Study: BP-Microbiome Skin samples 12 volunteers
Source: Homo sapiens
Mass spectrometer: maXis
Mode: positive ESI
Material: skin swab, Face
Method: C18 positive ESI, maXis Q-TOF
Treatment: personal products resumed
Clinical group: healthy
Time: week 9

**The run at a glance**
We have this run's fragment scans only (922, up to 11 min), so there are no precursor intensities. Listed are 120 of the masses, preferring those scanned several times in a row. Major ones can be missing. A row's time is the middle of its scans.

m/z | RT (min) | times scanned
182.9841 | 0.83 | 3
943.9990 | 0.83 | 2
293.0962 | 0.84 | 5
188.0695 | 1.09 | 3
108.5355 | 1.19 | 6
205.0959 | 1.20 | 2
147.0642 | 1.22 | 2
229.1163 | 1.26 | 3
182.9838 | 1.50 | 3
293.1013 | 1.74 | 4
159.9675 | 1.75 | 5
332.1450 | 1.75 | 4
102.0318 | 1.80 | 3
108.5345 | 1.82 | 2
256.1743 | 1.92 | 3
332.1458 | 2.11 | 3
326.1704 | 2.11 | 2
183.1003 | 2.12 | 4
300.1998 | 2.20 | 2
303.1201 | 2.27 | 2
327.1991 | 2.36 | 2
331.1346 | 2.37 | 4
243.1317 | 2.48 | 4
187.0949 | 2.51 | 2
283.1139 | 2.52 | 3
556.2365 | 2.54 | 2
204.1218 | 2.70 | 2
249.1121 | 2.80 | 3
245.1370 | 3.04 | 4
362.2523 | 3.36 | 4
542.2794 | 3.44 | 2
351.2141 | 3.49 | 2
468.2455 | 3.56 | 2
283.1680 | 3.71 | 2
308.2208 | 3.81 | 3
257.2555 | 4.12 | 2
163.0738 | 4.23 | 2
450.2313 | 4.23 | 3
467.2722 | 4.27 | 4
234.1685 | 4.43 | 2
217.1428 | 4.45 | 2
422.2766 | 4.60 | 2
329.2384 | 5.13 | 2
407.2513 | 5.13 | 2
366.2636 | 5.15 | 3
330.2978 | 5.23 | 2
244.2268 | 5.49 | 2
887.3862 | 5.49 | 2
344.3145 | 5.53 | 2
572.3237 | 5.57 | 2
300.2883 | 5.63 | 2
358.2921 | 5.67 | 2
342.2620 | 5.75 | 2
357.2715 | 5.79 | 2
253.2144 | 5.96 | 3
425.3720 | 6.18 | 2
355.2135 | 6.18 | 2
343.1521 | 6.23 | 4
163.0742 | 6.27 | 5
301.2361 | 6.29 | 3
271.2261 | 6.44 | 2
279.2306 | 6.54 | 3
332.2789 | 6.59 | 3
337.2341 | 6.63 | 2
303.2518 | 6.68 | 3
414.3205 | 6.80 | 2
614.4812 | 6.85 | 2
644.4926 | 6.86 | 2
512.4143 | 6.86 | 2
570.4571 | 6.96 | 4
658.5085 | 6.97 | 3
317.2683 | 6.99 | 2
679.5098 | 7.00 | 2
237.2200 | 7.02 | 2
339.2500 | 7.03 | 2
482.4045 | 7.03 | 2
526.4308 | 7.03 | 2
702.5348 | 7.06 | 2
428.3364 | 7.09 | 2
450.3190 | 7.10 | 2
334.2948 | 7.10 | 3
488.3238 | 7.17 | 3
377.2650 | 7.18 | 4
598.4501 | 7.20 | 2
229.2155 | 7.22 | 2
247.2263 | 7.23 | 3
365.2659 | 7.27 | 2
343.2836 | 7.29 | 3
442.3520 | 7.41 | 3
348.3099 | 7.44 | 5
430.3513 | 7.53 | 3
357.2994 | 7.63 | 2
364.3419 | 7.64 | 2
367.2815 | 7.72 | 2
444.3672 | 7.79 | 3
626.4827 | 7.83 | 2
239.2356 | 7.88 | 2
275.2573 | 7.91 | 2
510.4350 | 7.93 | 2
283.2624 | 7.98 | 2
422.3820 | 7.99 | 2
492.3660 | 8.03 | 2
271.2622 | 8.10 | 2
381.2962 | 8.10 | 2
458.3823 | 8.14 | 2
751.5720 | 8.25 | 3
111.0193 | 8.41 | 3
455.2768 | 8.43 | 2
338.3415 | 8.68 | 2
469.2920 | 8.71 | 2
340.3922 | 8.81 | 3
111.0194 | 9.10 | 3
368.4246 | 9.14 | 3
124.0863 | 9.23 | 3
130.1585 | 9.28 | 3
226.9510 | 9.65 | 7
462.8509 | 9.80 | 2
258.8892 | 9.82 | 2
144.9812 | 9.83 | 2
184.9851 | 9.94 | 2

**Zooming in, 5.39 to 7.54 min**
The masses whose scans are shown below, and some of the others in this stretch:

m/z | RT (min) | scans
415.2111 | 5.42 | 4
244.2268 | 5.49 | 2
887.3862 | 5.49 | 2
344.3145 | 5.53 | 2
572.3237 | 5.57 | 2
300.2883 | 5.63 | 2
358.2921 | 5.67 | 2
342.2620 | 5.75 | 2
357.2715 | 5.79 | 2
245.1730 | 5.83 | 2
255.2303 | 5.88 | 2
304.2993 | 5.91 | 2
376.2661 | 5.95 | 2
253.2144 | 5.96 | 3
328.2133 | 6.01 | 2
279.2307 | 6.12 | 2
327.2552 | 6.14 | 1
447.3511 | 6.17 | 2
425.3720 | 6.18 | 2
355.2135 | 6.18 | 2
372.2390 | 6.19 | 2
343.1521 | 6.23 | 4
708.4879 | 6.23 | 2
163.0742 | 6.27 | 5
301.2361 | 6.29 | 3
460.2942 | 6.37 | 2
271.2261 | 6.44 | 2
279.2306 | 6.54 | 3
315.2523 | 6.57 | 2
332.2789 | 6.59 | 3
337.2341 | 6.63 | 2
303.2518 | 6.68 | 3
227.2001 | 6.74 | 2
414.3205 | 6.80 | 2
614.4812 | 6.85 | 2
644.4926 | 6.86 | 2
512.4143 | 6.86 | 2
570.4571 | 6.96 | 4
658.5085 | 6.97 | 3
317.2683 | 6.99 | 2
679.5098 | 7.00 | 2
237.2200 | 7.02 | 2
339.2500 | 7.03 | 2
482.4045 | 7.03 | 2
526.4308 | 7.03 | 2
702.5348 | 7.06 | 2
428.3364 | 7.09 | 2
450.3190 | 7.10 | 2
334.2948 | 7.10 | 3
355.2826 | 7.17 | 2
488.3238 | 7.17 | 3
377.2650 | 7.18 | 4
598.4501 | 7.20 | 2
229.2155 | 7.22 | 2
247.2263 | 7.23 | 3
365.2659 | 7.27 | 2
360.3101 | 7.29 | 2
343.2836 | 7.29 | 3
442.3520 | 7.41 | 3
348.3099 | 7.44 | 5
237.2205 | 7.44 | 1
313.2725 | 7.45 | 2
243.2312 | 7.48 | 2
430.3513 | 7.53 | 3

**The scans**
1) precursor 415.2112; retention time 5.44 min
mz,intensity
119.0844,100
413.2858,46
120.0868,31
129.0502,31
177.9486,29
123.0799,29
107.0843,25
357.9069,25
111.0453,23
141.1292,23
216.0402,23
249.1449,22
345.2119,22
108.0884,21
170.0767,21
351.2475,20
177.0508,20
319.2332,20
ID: The ion is C24H31O6+. This scan alone may not settle the call. Some main peaks are unassigned, so the spectrum may be mixed.

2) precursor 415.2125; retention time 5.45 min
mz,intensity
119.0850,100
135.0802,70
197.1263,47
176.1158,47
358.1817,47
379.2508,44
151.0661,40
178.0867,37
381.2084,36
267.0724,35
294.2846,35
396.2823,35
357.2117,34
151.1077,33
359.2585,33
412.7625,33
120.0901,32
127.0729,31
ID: The ion is C24H31O6+. This scan alone may not settle the call. Some main peaks are unassigned, so the spectrum may be mixed.

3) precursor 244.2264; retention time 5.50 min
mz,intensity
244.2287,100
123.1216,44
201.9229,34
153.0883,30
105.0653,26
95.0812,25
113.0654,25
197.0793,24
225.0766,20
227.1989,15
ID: The ion is C14H30NO2+. This scan alone may not settle the call. Some main peaks are unassigned, so the spectrum may be mixed.

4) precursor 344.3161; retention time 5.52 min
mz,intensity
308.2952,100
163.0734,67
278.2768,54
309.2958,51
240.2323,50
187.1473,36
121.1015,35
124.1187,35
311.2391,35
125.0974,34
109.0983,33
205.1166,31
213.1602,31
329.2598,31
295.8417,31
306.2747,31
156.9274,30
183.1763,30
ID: The ion is C20H42NO3+. Some main peaks are unassigned, so the spectrum may be mixed.

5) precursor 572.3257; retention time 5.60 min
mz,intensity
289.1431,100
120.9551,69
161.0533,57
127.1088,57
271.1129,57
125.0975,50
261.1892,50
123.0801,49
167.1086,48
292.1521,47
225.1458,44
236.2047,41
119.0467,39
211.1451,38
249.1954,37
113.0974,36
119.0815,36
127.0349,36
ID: Fragments with one fitting formula: 125.0975 C8H13O+, 113.0974 C7H13O+. No confident formula. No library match.

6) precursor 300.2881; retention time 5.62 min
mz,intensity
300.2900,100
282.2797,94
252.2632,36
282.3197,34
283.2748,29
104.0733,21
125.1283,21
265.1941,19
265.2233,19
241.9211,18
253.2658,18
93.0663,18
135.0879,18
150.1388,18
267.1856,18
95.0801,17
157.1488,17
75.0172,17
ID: Best ion formula, uncertain: C18H38NO2+. Some main peaks are unassigned, so the spectrum may be mixed.

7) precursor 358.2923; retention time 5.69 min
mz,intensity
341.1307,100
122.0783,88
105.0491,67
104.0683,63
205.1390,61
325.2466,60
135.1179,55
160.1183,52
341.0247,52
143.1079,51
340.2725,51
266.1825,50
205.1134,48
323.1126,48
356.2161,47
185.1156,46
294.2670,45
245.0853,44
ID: Best ion formula, uncertain: C20H40NO4+. This scan alone may not settle the call. Some main peaks are unassigned, so the spectrum may be mixed.

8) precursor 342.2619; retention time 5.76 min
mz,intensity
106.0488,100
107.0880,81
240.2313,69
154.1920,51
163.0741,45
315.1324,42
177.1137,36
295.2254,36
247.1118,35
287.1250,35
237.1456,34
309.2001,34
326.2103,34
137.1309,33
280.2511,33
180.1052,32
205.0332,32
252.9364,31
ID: Best ion formula, uncertain: C19H36NO4+. This ion alone may not settle the call. Some main peaks are unassigned, so the spectrum may be mixed.

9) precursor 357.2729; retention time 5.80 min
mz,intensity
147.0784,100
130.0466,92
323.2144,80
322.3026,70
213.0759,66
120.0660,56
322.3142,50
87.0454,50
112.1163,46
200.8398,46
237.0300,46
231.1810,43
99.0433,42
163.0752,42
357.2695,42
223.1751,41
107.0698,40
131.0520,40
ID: The ion is C19H37N2O4+. This scan alone may not settle the call. Some main peaks are unassigned, so the spectrum may be mixed.

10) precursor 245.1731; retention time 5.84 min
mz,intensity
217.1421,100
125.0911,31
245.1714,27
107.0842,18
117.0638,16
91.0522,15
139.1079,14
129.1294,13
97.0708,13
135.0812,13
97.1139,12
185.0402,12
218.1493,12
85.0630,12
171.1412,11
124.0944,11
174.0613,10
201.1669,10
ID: Best ion formula, uncertain: C13H25O4+. This scan alone may not settle the call. Some main peaks are unassigned, so the spectrum may be mixed.

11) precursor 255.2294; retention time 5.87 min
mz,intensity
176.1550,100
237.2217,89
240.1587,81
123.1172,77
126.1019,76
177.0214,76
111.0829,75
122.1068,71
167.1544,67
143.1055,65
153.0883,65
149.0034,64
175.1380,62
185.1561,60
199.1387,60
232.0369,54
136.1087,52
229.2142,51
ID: The ion is C16H31O2+. This scan alone may not settle the call. Some main peaks are unassigned, so the spectrum may be mixed.

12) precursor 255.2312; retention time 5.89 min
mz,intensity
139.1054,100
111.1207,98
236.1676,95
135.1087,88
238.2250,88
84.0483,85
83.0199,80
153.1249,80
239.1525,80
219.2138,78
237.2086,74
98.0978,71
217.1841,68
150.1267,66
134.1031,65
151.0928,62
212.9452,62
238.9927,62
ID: Best ion formula, uncertain: C16H31O2+. This scan alone may not settle the call. Some main peaks are unassigned, so the spectrum may be mixed.

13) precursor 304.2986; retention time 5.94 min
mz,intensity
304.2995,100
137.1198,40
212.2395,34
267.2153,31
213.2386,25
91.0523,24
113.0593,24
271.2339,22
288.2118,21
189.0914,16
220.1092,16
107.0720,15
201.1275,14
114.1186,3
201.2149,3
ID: Best ion formula, uncertain: C21H38N+.

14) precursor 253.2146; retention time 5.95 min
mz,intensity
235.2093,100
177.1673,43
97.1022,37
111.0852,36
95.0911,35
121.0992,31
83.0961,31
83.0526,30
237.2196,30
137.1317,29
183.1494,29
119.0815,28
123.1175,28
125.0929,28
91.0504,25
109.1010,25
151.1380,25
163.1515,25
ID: The ion is C16H29O2+. This scan alone may not settle the call. Some main peaks are unassigned, so the spectrum may be mixed.

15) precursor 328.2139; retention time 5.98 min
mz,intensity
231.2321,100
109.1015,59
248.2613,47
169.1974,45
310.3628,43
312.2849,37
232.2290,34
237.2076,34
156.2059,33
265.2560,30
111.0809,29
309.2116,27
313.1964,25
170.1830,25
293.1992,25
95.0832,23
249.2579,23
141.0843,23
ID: Fragments with one fitting formula: 109.1015 C8H13+. No confident formula. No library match.

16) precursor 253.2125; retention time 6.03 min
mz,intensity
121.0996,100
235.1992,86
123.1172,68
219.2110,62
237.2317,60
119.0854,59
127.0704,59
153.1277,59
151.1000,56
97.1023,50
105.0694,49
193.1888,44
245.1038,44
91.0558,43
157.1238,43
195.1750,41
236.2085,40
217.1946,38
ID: No confident formula. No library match.

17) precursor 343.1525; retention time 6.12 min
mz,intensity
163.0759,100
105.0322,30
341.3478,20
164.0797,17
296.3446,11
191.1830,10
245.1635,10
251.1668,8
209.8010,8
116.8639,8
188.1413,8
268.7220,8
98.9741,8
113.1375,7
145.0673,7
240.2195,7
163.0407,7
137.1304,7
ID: [M+H]+ of C20H22O5; a weak lead is Di(propylene glycol) dibenzoate, CC(COCC(C)OC(=O)c1ccccc1)OC(=O)c1ccccc1 or something close to it. Confidence 0.58.
Peak assignments: 163.0759: C10H11O2+ | 105.0322: C7H5O+
Structure candidates for C20H22O5 [M+H]+, most likely first: 0.43 Di(propylene glycol) dibenzoate, CC(COCC(C)OC(=O)c1ccccc1)OC(=O)c1ccccc1 | 0.06 3-(3-benzoyloxypropoxy)propyl benzoate, O=C(OCCCOCCCOC(=O)c1ccccc1)c1ccccc1 | 0.06 2-(2-benzoyloxypropoxy)propyl benzoate, CC(COC(=O)c1ccccc1)OCC(C)OC(=O)c1ccccc1 | 0.45 other

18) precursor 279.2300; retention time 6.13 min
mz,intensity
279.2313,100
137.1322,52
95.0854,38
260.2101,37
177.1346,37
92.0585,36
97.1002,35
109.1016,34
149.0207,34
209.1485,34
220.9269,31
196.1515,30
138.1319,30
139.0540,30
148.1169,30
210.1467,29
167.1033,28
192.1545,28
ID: The ion is C18H31O2+. This scan alone may not settle the call. Some main peaks are unassigned, so the spectrum may be mixed.

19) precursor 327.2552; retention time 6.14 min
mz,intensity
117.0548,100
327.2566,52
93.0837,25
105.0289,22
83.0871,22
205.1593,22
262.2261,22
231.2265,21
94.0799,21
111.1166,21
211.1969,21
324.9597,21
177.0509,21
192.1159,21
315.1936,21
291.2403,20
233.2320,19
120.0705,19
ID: Fragments with one fitting formula: 117.0548 C5H9O3+, 111.1166 C8H15+. No confident formula. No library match.

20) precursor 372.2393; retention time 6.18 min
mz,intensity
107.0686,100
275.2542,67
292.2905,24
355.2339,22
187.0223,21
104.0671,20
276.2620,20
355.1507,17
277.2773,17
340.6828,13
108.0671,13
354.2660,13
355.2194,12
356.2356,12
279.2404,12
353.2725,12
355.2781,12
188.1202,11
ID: Best ion formula, uncertain: C16H38NO6S+. This scan alone may not settle the call. Some main peaks are unassigned, so the spectrum may be mixed.

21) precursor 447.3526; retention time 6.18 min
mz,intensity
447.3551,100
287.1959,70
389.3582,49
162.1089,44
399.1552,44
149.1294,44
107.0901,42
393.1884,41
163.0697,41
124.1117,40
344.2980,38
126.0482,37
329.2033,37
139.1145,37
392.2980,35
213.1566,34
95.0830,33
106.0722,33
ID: Best ion formula, uncertain: C25H48N2NaO3+. This ion alone may not settle the call. Some main peaks are unassigned, so the spectrum may be mixed.

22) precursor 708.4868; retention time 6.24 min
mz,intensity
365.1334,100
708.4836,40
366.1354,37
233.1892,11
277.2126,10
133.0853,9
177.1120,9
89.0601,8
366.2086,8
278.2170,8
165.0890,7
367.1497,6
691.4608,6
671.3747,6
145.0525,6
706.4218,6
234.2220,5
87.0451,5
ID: Fragments with one fitting formula: 89.0601 C4H9O2+, 87.0451 C4H7O2+. No confident formula. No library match.

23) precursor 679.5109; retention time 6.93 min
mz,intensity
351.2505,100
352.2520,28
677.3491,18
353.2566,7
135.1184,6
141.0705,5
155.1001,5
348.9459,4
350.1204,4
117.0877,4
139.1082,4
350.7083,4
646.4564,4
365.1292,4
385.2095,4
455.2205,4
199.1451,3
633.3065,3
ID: The ion is C38H72NaO8+. This ion alone may not settle the call. Confidence 0.92.
Peak assignments: 141.0705: C11H9+

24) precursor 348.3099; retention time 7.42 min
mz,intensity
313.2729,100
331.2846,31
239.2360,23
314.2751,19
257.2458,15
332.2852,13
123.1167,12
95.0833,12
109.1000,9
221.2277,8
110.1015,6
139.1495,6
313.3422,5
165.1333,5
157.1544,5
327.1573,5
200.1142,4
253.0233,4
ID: The ion is C19H42NO4+. Confidence 0.99.
Peak assignments: 331.2846: C19H39O4+ loss of NH3 | 313.2729: C19H37O3+ loss of H2O + NH3 | 257.2458: C16H33O2+ loss of C3H9NO2 | 239.2360: C16H31O+ | 221.2277: C16H29+ | 123.1167: C9H15+ | 109.1000: C8H13+

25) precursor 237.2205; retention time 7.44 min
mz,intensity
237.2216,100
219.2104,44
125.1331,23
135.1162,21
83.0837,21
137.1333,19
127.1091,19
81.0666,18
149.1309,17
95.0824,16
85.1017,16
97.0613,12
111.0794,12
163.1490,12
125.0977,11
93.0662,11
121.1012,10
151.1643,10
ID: The ion is C16H29O+. Confidence 0.98.
Peak assignments: 237.2216: C16H29O+ precursor | 219.2104: C16H27+ loss of H2O | 163.1490: C12H19+ loss of C4H10O | 149.1309: C11H17+ loss of C5H12O | 137.1333: C10H17+ | 135.1162: C10H15+ | 125.1331: C9H17+ | 121.1012: C9H13+ | 111.0794: C7H11O+ | 85.1017: C6H13+

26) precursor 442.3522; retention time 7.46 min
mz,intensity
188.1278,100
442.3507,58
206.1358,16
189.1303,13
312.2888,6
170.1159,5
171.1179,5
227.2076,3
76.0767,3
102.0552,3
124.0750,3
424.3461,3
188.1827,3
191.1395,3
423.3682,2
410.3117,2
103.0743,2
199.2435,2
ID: C25H48NO5+; most likely C25H47NO5 as [M+H]+. No structure assigned. Confidence 0.92. Class: Fatty Acyls.
Peak assignments: 442.3507: C25H48NO5+ precursor | 312.2888: C19H38NO2+ | 188.1278: C9H18NO3+ | 171.1179: C13H15+ | 170.1159: C9H16NO2+

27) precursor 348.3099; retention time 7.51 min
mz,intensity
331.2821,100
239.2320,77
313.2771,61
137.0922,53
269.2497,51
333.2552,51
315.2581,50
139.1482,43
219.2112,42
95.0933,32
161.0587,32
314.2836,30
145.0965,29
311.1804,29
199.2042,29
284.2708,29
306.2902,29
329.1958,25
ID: Tentatively the lipid MG 16:0 (C19H38O4, [M+NH4]+).

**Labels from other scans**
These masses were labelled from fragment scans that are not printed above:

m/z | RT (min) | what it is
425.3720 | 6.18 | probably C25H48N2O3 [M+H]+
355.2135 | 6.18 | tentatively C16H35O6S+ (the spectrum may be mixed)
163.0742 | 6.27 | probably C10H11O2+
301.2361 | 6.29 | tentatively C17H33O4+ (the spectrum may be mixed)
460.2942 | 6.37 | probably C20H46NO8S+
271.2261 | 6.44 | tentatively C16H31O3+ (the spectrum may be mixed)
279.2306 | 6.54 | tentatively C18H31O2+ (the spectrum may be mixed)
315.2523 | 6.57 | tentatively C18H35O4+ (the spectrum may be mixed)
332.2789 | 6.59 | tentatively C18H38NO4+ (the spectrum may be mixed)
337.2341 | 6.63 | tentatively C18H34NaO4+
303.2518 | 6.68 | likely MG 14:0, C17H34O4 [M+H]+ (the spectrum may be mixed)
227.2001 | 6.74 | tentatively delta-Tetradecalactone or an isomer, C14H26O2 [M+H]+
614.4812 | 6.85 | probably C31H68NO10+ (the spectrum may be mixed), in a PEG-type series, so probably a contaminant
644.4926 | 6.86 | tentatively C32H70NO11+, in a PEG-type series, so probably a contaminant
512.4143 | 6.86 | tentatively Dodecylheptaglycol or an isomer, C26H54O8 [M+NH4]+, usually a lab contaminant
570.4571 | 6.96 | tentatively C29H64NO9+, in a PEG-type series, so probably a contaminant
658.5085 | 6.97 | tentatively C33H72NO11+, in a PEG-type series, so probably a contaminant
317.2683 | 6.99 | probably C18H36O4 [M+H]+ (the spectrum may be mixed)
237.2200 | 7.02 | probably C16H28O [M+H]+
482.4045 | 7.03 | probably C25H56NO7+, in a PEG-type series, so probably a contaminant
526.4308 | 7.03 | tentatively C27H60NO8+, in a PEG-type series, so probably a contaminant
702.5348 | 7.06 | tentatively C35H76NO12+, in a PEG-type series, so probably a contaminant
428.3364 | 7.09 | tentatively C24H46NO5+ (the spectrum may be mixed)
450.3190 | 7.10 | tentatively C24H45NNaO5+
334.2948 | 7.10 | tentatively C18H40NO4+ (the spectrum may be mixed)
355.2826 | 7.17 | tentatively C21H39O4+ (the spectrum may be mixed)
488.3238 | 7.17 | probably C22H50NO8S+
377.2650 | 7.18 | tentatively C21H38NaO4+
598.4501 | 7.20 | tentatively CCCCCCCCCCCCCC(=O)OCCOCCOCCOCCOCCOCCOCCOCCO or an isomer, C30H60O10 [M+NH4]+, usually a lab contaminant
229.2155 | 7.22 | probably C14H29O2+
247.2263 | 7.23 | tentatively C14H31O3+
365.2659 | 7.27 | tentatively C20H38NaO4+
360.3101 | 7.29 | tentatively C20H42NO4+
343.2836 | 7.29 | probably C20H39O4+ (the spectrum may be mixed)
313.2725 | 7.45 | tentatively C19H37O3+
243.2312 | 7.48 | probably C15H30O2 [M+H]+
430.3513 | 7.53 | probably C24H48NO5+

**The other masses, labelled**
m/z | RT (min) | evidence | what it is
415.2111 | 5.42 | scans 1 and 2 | probably C24H31O6+ (the spectrum may be mixed)
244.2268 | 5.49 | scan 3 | probably C14H30NO2+ (the spectrum may be mixed)
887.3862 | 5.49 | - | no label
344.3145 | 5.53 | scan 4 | probably C20H42NO3+ (the spectrum may be mixed)
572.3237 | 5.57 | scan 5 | no label
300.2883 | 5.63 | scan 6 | tentatively C18H38NO2+ (the spectrum may be mixed)
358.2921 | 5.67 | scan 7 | tentatively C20H40NO4+ (the spectrum may be mixed)
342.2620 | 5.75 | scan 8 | tentatively C19H36NO4+ (the spectrum may be mixed)
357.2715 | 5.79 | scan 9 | probably C19H37N2O4+ (the spectrum may be mixed)
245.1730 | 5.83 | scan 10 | tentatively C13H25O4+ (the spectrum may be mixed)
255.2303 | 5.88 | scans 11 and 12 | probably C16H31O2+ (the spectrum may be mixed)
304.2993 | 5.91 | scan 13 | tentatively C21H38N+
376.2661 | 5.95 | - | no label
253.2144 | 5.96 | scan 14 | probably C16H29O2+ (the spectrum may be mixed)
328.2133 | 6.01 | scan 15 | no label
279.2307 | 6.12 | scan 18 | probably C18H31O2+ (the spectrum may be mixed)
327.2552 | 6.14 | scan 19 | no label
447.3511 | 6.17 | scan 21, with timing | probably [M+Na]+ of the molecule that gives 425.3720 (C25H48N2O3)
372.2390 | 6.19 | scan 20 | tentatively C16H38NO6S+ (the spectrum may be mixed)
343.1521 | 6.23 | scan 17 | tentatively Di(propylene glycol) dibenzoate or an isomer, C20H22O5 [M+H]+, usually a lab contaminant
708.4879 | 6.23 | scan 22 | no label
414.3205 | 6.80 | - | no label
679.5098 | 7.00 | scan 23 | probably C38H72NaO8+
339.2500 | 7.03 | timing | probably [M+Na]+ of the molecule that gives 317.2683 (C18H36O4)
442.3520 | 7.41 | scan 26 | probably C25H47NO5 [M+H]+
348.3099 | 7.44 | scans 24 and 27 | tentatively MG 16:0, C19H38O4 [M+NH4]+
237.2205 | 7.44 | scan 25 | C16H29O+

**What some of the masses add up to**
- At 6.18 min, 2 masses probably come from one molecule, C25H48N2O3: 425.3720 [M+H]+ and 447.3511 [M+Na]+.
- At 6.99 min, 2 masses probably come from one molecule, C18H36O4: 317.2683 [M+H]+ and 339.2500 [M+Na]+.